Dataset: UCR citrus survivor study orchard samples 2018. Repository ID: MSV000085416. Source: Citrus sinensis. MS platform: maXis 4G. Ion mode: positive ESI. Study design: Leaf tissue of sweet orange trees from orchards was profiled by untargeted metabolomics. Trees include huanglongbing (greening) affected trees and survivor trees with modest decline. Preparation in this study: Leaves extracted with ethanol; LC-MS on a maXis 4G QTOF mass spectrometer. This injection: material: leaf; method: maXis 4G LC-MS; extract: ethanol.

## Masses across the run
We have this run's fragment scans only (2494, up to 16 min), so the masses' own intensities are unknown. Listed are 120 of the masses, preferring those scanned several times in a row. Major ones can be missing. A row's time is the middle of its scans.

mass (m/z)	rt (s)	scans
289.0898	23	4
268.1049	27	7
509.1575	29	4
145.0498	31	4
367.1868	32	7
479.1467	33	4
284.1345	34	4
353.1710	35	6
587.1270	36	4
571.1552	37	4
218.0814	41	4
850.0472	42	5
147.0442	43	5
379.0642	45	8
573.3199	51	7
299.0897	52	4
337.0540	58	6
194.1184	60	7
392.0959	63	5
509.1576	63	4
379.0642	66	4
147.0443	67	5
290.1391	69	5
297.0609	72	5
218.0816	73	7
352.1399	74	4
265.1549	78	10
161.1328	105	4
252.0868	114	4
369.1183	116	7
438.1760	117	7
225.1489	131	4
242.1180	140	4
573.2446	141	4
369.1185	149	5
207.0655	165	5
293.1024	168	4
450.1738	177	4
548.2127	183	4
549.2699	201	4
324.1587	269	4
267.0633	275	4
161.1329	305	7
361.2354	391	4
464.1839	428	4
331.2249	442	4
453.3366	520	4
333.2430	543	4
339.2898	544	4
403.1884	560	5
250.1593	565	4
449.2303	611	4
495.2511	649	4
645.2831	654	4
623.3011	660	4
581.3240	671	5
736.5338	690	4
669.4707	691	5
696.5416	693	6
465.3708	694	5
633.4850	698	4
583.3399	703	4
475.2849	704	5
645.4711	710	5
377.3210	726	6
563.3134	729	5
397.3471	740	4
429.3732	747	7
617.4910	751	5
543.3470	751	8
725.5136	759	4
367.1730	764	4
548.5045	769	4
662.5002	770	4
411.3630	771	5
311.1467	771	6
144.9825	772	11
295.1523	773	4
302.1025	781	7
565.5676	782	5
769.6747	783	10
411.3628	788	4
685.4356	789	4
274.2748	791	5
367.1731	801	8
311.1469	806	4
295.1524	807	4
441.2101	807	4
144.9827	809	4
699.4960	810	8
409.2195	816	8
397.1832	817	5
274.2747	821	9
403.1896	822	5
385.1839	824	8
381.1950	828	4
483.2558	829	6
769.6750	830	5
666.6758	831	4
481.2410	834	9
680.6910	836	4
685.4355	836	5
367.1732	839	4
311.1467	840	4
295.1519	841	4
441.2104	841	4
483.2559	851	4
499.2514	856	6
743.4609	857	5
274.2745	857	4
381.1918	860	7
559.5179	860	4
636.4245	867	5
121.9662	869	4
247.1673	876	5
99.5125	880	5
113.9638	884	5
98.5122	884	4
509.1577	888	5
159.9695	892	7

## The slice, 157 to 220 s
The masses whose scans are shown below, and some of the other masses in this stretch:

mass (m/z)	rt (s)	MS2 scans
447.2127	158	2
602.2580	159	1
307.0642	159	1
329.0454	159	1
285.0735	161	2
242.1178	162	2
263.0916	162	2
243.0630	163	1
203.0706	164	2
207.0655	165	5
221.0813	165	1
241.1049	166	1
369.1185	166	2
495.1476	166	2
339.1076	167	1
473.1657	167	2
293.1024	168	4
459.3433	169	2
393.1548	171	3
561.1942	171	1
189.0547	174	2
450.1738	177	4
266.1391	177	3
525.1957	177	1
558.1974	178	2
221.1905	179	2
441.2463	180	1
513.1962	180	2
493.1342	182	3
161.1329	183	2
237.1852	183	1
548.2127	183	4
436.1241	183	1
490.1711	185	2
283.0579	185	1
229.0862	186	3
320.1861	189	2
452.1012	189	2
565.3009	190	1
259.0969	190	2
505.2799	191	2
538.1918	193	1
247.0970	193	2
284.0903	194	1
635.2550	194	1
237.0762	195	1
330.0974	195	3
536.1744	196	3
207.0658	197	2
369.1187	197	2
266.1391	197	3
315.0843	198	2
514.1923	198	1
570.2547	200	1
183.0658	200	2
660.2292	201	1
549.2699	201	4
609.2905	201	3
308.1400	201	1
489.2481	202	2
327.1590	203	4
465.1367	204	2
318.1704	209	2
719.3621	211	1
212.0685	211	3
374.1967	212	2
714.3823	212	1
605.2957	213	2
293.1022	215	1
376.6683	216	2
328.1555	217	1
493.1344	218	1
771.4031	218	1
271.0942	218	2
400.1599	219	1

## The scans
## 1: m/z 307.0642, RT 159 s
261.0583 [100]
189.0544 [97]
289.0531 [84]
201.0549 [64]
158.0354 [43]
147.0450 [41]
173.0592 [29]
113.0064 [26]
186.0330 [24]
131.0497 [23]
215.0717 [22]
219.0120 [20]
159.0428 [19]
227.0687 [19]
Ion C15H15O5S+, likely [M+H]+ of C15H14O5S; structure open.
Annotated peaks:
  113.0064: C5H5OS+
  131.0497: C9H7O+
  147.0450: C9H7O2+
  158.0354: C10H6O2+•
  173.0592: C11H9O2+
  189.0544: C11H9O3+
  201.0549: C12H9O3+
  219.0120: C11H7O3S+
  261.0583: C14H13O3S+
  289.0531: C15H13O4S+

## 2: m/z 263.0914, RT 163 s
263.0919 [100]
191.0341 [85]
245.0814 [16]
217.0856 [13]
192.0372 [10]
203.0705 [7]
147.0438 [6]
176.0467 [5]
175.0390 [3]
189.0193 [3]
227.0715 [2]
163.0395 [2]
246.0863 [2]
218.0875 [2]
Composition C14H15O5+; not identified further. Likely class: Coumarins and derivatives.
Annotated peaks:
  147.0438: C9H7O2+
  191.0341: C10H7O4+
  203.0705: C12H11O3+
  217.0856: C13H13O3+
  245.0814: C14H13O4+
  263.0919: precursor

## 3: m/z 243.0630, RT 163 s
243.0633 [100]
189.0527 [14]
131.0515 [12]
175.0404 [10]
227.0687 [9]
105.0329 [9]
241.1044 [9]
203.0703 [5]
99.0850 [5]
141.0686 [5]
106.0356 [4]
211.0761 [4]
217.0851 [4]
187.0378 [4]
Best ion formula, uncertain: C12H12NaO4+.

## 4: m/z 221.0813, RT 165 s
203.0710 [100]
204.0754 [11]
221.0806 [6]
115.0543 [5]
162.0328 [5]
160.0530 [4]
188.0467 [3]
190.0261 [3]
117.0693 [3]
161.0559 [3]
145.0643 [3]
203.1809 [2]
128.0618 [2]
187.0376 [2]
Composition C12H13O4+; not identified further.
Annotated peaks:
  115.0543: C9H7+
  203.0710: C12H11O3+
  221.0806: precursor

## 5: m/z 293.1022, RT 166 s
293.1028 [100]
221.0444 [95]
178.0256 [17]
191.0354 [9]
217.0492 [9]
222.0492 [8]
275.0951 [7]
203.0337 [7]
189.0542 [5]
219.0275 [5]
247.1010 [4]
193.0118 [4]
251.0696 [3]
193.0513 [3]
Best ion formula, uncertain: C15H17O6+. Another ion of the same compound would help confirm this.
Annotated peaks:
  178.0256: C9H6O4+•
  189.0542: C11H9O3+
  203.0337: C11H7O4+
  217.0492: C12H9O4+
  221.0444: C11H9O5+
  293.1028: precursor

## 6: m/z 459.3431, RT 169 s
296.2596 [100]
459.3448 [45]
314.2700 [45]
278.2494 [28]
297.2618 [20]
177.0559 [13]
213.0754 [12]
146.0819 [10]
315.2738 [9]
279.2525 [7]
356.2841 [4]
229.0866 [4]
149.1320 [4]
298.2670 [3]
Ion C24H47N2O6+, likely [M+H]+ of C24H46N2O6; structure open. Likely class: Organooxygen compounds.
Annotated peaks:
  146.0819: C6H12NO3+
  213.0754: C10H13O5+
  229.0866: C14H13O3+
  296.2596: C18H34NO2+
  314.2700: C18H36NO3+
  459.3448: precursor

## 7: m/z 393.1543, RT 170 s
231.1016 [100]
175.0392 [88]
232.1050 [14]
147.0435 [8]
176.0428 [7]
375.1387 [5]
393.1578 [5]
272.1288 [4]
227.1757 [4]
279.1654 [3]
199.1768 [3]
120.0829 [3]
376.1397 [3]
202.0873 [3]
Ion C20H25O8+, likely [M+H]+ of C20H24O8; structure open. Likely class: Coumarins and derivatives.
Candidates for C20H24O8 [M+H]+, with the chance of each:
  CC(C)=CCc1cc2ccc(=O)oc2cc1OC1OC(CO)C(O)C(O)C1O 0.14
  CC(C)=CCc1c(OC2(O)C(CO)OCC(O)C2O)ccc2ccc(=O)oc12 0.07
  CC(C)=CCc1ccc2oc(=O)c(OC3OC(CO)C(O)C(O)C3O)cc2c1 0.05
  CC(C)=CCc1c(OC2OC(CO)C(O)C(O)C2O)ccc2ccc(=O)oc12 0.04
  not listed 0.70
Annotated peaks:
  147.0435: C9H7O2+
  175.0392: C10H7O3+
  231.1016: C14H15O3+
  393.1578: precursor

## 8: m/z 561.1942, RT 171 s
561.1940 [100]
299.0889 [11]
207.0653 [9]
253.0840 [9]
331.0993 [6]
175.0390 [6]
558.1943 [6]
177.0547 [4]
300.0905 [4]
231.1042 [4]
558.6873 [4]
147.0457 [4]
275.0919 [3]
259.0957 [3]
Composition C26H34NaO12+; not identified further.
Annotated peaks:
  175.0390: C10H7O3+
  177.0547: C10H9O3+
  207.0653: C11H11O4+
  253.0840: C14H14NaO3+
  275.0919: C15H15O5+
  299.0889: C15H16NaO5+
  331.0993: C12H20NaO9+
  561.1940: precursor

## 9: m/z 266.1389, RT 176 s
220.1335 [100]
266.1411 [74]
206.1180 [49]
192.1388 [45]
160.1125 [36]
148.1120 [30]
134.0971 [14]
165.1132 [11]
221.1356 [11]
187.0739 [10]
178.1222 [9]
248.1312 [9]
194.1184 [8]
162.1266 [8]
Level 3: C14H19NO4 | [M+H]+ | COCC(=O)N(c1c(C)cccc1C)C(C)C(=O)O or isomer.
Annotated peaks:
  134.0971: C9H12N+
  148.1120: C10H14N+
  160.1125: C11H14N+
  178.1222: C11H16NO+
  192.1388: C12H18NO+
  194.1184: C11H16NO2+
  206.1180: C12H16NO2+
  220.1335: C13H18NO2+
  266.1411: precursor

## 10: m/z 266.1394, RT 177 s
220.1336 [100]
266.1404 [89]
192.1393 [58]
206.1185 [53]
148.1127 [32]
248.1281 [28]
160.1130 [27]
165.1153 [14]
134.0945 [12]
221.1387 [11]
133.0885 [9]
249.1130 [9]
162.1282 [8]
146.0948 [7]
Composition C14H20NO4+; not identified further.
Annotated peaks:
  148.1127: C10H14N+
  160.1130: C11H14N+
  162.1282: C11H16N+
  165.1153: C10H15NO+•
  192.1393: C12H18NO+
  206.1185: C12H16NO2+
  220.1336: C13H18NO2+
  248.1281: C14H18NO3+
  249.1130: C14H17O4+
  266.1404: precursor

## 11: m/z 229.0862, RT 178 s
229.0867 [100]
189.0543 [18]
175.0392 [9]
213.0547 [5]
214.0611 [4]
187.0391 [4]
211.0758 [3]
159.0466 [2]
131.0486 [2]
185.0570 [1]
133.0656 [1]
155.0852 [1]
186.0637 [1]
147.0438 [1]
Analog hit: Micromarin F | COc1ccc2ccc(=O)oc2c1CC=C(C)CO | [M+H-H2O]+ | delta -14.0157 | -CH2. That gives C14H13O3+. The scaffold is a hypothesis.
Annotated peaks:
  131.0486: C9H7O+
  133.0656: C9H9O+
  147.0438: C9H7O2+
  155.0852: C12H11+
  175.0392: C10H7O3+
  187.0391: C11H7O3+
  189.0543: C11H9O3+
  211.0758: C14H11O2+
  213.0547: C13H9O3+
  229.0867: precursor

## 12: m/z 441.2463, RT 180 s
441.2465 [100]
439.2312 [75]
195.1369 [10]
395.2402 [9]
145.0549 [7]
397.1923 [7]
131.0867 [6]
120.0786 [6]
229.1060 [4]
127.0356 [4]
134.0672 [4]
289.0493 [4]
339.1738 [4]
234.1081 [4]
Losses from the precursor: CH2O2 to 395.2402. No formula scored well. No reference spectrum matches.

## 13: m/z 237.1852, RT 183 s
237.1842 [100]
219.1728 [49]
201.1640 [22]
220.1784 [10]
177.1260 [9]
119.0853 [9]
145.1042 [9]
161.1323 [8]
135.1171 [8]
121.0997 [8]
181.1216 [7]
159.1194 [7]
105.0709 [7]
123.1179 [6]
Composition C15H25O2+; not identified further.

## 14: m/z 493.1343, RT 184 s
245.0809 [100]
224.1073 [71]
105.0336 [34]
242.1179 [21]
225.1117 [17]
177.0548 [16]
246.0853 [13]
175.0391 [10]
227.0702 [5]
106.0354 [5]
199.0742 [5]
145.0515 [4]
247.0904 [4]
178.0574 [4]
Composition C23H25O12+; not identified further.
Annotated peaks:
  105.0336: C7H5O+
  175.0391: C10H7O3+
  177.0548: C10H9O3+
  227.0702: C14H11O3+
  245.0809: C14H13O4+

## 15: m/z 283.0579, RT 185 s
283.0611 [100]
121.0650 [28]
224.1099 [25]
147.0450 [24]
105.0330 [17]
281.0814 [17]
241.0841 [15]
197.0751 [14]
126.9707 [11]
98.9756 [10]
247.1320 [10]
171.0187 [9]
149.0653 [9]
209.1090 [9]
Small ions: 121.0650 C8H9O+. No formula scored well. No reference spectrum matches.

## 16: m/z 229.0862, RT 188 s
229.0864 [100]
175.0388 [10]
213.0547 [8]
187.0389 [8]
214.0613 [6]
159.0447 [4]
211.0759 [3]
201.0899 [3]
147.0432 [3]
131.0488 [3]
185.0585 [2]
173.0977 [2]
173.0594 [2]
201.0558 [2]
Composition C14H13O3+; not identified further. May be an in-source fragment.
Annotated peaks:
  131.0488: C9H7O+
  159.0447: C10H7O2+
  173.0594: C11H9O2+
  175.0388: C10H7O3+
  187.0389: C11H7O3+
  201.0558: C12H9O3+
  211.0759: C14H11O2+
  213.0547: C13H9O3+
  229.0864: precursor

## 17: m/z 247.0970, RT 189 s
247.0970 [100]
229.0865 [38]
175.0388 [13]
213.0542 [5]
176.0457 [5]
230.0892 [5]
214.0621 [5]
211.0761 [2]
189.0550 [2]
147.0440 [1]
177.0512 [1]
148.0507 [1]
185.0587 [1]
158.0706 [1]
Level 3: C14H14O4 | [M+H]+ | Marmesin or isomer | O1c2cc3oc(=O)ccc3cc2CC1C(C)(C)O The isomer Aegelinol (CC1(C)Oc2cc3oc(=O)ccc3cc2CC1O) fits about as well. Class: Coumarins and derivatives.
Annotated peaks:
  147.0440: C9H7O2+
  175.0388: C10H7O3+
  189.0550: C11H9O3+
  211.0761: C14H11O2+
  213.0542: C13H9O3+
  229.0865: C14H13O3+
  247.0970: precursor

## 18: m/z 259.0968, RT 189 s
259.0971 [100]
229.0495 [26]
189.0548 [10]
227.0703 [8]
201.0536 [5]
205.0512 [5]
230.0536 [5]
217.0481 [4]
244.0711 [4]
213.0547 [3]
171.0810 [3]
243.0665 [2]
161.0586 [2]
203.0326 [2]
Composition C15H15O4+; not identified further. Another ion of the same compound would help confirm this.
Annotated peaks:
  171.0810: C12H11O+
  189.0548: C11H9O3+
  213.0547: C13H9O3+
  227.0703: C14H11O3+
  229.0495: C13H9O4+
  259.0971: precursor

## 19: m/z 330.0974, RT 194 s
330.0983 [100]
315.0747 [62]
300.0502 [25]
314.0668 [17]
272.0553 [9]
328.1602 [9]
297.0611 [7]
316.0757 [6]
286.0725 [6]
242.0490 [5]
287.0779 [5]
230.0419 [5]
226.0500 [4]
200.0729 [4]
Ion C17H16NO6+, likely [M+H]+ of C17H15NO6; structure open. Likely class: Quinolines and derivatives.
Candidates for C17H15NO6 [M+H]+, with the chance of each:
  COc1c2c(cc3c1c(=O)c1ccc(O)c(OC)c1n3C)OCO2 0.24
  not listed 0.76
Annotated peaks:
  226.0500: C13H8NO3+
  272.0553: C14H10NO5+
  300.0502: C15H10NO6+
  314.0668: C16H12NO6+
  315.0747: C16H13NO6+•
  330.0983: precursor

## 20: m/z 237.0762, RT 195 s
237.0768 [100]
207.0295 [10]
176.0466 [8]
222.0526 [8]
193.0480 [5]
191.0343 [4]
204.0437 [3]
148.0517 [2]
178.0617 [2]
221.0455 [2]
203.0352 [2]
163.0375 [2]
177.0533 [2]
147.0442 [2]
Ion C12H13O5+, likely [M+H]+ of C12H12O5; structure open.
Annotated peaks:
  147.0442: C9H7O2+
  148.0517: C9H8O2+•
  176.0466: C10H8O3+•
  178.0617: C10H10O3+•
  191.0343: C10H7O4+
  207.0295: C10H7O5+
  221.0455: C11H9O5+
  222.0526: C11H10O5+•
  237.0768: precursor

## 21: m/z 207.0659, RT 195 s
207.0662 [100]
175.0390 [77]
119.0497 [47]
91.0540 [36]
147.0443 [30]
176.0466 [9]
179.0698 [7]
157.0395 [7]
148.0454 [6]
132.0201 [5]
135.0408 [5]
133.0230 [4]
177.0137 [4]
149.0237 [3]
Composition C11H11O4+; not identified further. Likely class: Cinnamic acids and derivatives. May be an in-source fragment.
Annotated peaks:
  91.0540: C7H7+
  119.0497: C8H7O+
  147.0443: C9H7O2+
  149.0237: C8H5O3+
  175.0390: C10H7O3+
  176.0466: C10H8O3+•
  179.0698: C10H11O3+
  207.0662: precursor

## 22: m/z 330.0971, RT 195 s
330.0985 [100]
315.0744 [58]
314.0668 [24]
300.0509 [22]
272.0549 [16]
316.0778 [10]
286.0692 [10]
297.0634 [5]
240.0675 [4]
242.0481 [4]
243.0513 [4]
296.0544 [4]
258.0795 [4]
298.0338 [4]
Ion C17H16NO6+, likely [M+H]+ of C17H15NO6; structure open. Likely class: Quinolines and derivatives.
Candidates for C17H15NO6 [M+H]+, with the chance of each:
  COc1c2c(cc3c1c(=O)c1ccc(O)c(OC)c1n3C)OCO2 0.24
  not listed 0.76
Annotated peaks:
  272.0549: C14H10NO5+
  300.0509: C15H10NO6+
  314.0668: C16H12NO6+
  315.0744: C16H13NO6+•
  330.0985: precursor

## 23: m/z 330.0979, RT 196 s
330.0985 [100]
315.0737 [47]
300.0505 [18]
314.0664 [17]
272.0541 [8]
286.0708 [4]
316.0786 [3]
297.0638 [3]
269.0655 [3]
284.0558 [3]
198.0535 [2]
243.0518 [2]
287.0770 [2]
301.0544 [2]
Ion C17H16NO6+, likely [M+H]+ of C17H15NO6; structure open. Likely class: Quinolines and derivatives.
Candidates for C17H15NO6 [M+H]+, with the chance of each:
  COc1c2c(cc3c1c(=O)c1ccc(O)c(OC)c1n3C)OCO2 0.24
  not listed 0.76
Annotated peaks:
  284.0558: C15H10NO5+
  286.0708: C15H12NO5+
  300.0505: C15H10NO6+
  314.0664: C16H12NO6+
  315.0737: C16H13NO6+•
  330.0985: precursor

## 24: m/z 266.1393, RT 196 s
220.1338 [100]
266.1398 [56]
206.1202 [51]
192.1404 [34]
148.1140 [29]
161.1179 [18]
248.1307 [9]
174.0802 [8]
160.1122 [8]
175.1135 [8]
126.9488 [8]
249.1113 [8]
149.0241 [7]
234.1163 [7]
Composition C14H20NO4+; not identified further. Likely class: Carboxylic acids and derivatives.
Annotated peaks:
  149.0241: C8H5O3+
  160.1122: C11H14N+
  161.1179: C8H17O3+
  220.1338: C13H18NO2+
  266.1398: precursor

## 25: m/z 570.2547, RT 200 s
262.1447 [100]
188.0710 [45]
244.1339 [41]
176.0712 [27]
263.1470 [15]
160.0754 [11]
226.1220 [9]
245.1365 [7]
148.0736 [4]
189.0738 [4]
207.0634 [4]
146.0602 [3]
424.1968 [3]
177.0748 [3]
Ion C27H40NO12+, likely [M+H]+ of C27H39NO12; structure open.
Annotated peaks:
  160.0754: C10H10NO+
  176.0712: C10H10NO2+
  188.0710: C11H10NO2+
  226.1220: C15H16NO+
  244.1339: C15H18NO2+
  262.1447: C15H20NO3+

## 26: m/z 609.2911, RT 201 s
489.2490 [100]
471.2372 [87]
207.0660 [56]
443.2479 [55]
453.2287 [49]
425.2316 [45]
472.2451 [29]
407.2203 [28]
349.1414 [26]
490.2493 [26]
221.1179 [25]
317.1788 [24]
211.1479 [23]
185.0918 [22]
Composition C31H45O12+; not identified further.
Annotated peaks:
  207.0660: C11H11O4+
  211.1479: C16H19+
  221.1179: C13H17O3+
  425.2316: C26H33O5+
  443.2479: C19H39O11+
  471.2372: C27H35O7+
  472.2451: C27H36O7+•
  489.2490: C27H37O8+

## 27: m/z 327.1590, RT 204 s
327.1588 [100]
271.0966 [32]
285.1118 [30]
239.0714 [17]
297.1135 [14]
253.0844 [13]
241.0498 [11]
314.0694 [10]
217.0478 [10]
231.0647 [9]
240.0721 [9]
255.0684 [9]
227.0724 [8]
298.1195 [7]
Ion C20H23O4+, likely [M+H]+ of C20H22O4; structure open.
Candidates for C20H22O4 [M+H]+, with the chance of each:
  Dentatin, C=CC(C)(C)c1c2c(c(OC)c3ccc(=O)oc13)C=CC(C)(C)O2 0.29
  C=CC(C)(C)c1c(OC)c2c(c3ccc(=O)oc13)OC(C)(C)C=C2 0.17
  not listed 0.54
Annotated peaks:
  231.0647: C13H11O4+
  239.0714: C15H11O3+
  241.0498: C14H9O4+
  271.0966: C16H15O4+
  285.1118: C17H17O4+
  297.1135: C18H17O4+
  298.1195: C18H18O4+•
  327.1588: precursor

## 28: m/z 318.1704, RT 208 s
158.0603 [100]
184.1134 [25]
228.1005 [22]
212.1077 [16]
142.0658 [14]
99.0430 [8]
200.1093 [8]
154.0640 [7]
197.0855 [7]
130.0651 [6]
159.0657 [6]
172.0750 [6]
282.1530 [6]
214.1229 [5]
Composition C18H24NO4+; not identified further. Another ion of the same compound would help confirm this.
Annotated peaks:
  130.0651: C9H8N+
  142.0658: C10H8N+
  158.0603: C10H8NO+
  172.0750: C11H10NO+
  212.1077: C14H14NO+
  214.1229: C14H16NO+

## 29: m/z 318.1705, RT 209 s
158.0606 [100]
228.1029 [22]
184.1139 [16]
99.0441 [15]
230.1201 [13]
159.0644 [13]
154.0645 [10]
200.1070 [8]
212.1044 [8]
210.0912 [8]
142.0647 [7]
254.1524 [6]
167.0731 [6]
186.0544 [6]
Composition C18H24NO4+; not identified further.
Annotated peaks:
  99.0441: C5H7O2+
  142.0647: C10H8N+
  154.0645: C11H8N+
  158.0606: C10H8NO+
  186.0544: C11H8NO2+
  200.1070: C13H14NO+
  228.1029: C14H14NO2+

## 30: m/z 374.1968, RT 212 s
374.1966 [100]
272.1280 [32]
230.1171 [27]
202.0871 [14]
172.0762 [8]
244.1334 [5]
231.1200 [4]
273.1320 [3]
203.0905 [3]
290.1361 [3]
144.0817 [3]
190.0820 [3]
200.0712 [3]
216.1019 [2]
Ion C21H28NO5+, likely [M+H]+ of C21H27NO5; structure open. Likely class: Quinolines and derivatives.
Annotated peaks:
  144.0817: C10H10N+
  172.0762: C11H10NO+
  200.0712: C12H10NO2+
  202.0871: C12H12NO2+
  216.1019: C13H14NO2+
  230.1171: C14H16NO2+
  244.1334: C15H18NO2+
  272.1280: C16H18NO3+
  374.1966: precursor

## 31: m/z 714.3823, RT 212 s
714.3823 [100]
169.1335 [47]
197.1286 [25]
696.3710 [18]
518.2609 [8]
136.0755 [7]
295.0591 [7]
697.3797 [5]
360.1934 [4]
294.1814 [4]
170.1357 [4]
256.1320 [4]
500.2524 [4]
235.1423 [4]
Ion C35H52N7O9+, likely [M+H]+ of C35H51N7O9; structure open. Likely class: Carboxylic acids and derivatives.
Candidates for C35H51N7O9 [M+H]+, with the chance of each:
  CC(C)C1NC(=O)C2CCCN2C(=O)C(C(C)C)NC(=O)C2CCCN2C(=O)C(C(C)O)NC(=O)CNC(=O)C(Cc2ccc(O)cc2)NC1=O (in silico) 0.21
  not listed 0.79
Annotated peaks:
  136.0755: C8H10NO+
  169.1335: C9H17N2O+
  197.1286: C10H17N2O2+
  294.1814: C15H24N3O3+
  295.0591: C15H9N3O4+•
  518.2609: C25H36N5O7+
  696.3710: C35H50N7O8+
  697.3797: C35H51N7O8+•
  714.3823: precursor

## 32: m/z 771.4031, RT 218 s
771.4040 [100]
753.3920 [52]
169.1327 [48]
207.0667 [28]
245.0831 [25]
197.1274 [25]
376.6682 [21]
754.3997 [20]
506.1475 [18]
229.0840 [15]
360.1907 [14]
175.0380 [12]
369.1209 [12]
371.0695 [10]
Losses from the precursor: H2O to 753.3920. No formula scored well. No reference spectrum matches.

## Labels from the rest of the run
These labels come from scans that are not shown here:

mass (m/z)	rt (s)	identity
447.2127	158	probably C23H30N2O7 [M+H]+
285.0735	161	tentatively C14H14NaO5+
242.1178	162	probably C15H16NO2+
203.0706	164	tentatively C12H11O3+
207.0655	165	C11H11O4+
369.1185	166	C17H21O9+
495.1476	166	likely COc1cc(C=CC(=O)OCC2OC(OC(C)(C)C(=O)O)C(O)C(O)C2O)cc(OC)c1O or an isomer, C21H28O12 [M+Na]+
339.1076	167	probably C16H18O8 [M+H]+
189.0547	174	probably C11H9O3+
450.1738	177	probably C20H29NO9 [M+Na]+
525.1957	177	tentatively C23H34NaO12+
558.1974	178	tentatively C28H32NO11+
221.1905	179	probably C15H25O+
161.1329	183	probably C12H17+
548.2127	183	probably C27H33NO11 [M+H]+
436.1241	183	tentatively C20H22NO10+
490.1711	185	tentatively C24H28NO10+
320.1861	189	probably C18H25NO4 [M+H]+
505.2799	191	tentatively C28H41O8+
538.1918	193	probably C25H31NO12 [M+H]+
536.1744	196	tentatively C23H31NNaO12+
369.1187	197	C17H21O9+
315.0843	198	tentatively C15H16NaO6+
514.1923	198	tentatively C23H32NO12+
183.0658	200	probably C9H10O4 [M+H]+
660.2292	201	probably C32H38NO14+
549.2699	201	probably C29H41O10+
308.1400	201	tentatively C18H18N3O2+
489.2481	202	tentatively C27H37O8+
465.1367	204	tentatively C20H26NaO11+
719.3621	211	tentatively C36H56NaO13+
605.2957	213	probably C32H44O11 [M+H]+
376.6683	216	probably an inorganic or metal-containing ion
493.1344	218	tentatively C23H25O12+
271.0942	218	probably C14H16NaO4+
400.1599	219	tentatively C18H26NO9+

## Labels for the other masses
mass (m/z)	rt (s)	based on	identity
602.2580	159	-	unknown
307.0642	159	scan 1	probably C15H14O5S [M+H]+
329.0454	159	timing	probably [M+Na]+ of the molecule that gives 307.0642 (C15H14O5S)
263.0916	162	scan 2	C14H15O5+
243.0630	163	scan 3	tentatively C12H12NaO4+
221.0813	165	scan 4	C12H13O4+
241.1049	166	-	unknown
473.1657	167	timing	probably [M+H]+ of the molecule that gives 495.1476 (C21H28O12)
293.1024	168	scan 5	tentatively C15H17O6+
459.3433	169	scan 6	probably C24H46N2O6 [M+H]+
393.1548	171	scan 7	probably C20H24O8 [M+H]+
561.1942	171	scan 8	C26H34NaO12+
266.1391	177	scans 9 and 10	tentatively COCC(=O)N(c1c(C)cccc1C)C(C)C(=O)O or an isomer, C14H19NO4 [M+H]+
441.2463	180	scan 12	unknown
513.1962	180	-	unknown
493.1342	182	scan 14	C23H25O12+
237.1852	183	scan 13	probably C15H25O2+
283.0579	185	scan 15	unknown
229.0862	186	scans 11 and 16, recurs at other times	C14H13O3+ (perhaps background, or a peak's tail)
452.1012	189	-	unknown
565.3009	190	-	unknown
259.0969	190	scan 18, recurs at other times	probably C15H15O4+ (perhaps background, or a peak's tail)
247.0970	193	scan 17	tentatively Marmesin or an isomer, C14H14O4 [M+H]+
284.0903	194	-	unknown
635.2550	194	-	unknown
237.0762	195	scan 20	probably C12H12O5 [M+H]+
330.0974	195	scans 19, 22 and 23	probably C17H15NO6 [M+H]+
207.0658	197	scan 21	C11H11O4+
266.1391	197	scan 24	C14H20NO4+
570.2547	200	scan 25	probably C27H39NO12 [M+H]+
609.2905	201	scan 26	C31H45O12+
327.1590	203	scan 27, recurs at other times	probably C20H22O4 [M+H]+ (perhaps background, or a peak's tail)
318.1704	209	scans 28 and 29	probably C18H24NO4+
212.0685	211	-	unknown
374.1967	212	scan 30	probably C21H27NO5 [M+H]+
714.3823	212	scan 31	probably C35H51N7O9 [M+H]+
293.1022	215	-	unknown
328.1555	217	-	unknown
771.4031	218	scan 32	unknown

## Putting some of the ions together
- At 159 s, 2 masses probably come from one molecule, C15H14O5S: 307.0642 [M+H]+ and 329.0454 [M+Na]+.
- At 166 s, 2 masses probably come from one molecule, likely COc1cc(C=CC(=O)OCC2OC(OC(C)(C)C(=O)O)C(O)C(O)C2O)cc(OC)c1O or an isomer (C21H28O12): 495.1476 [M+Na]+ and 473.1657 [M+H]+.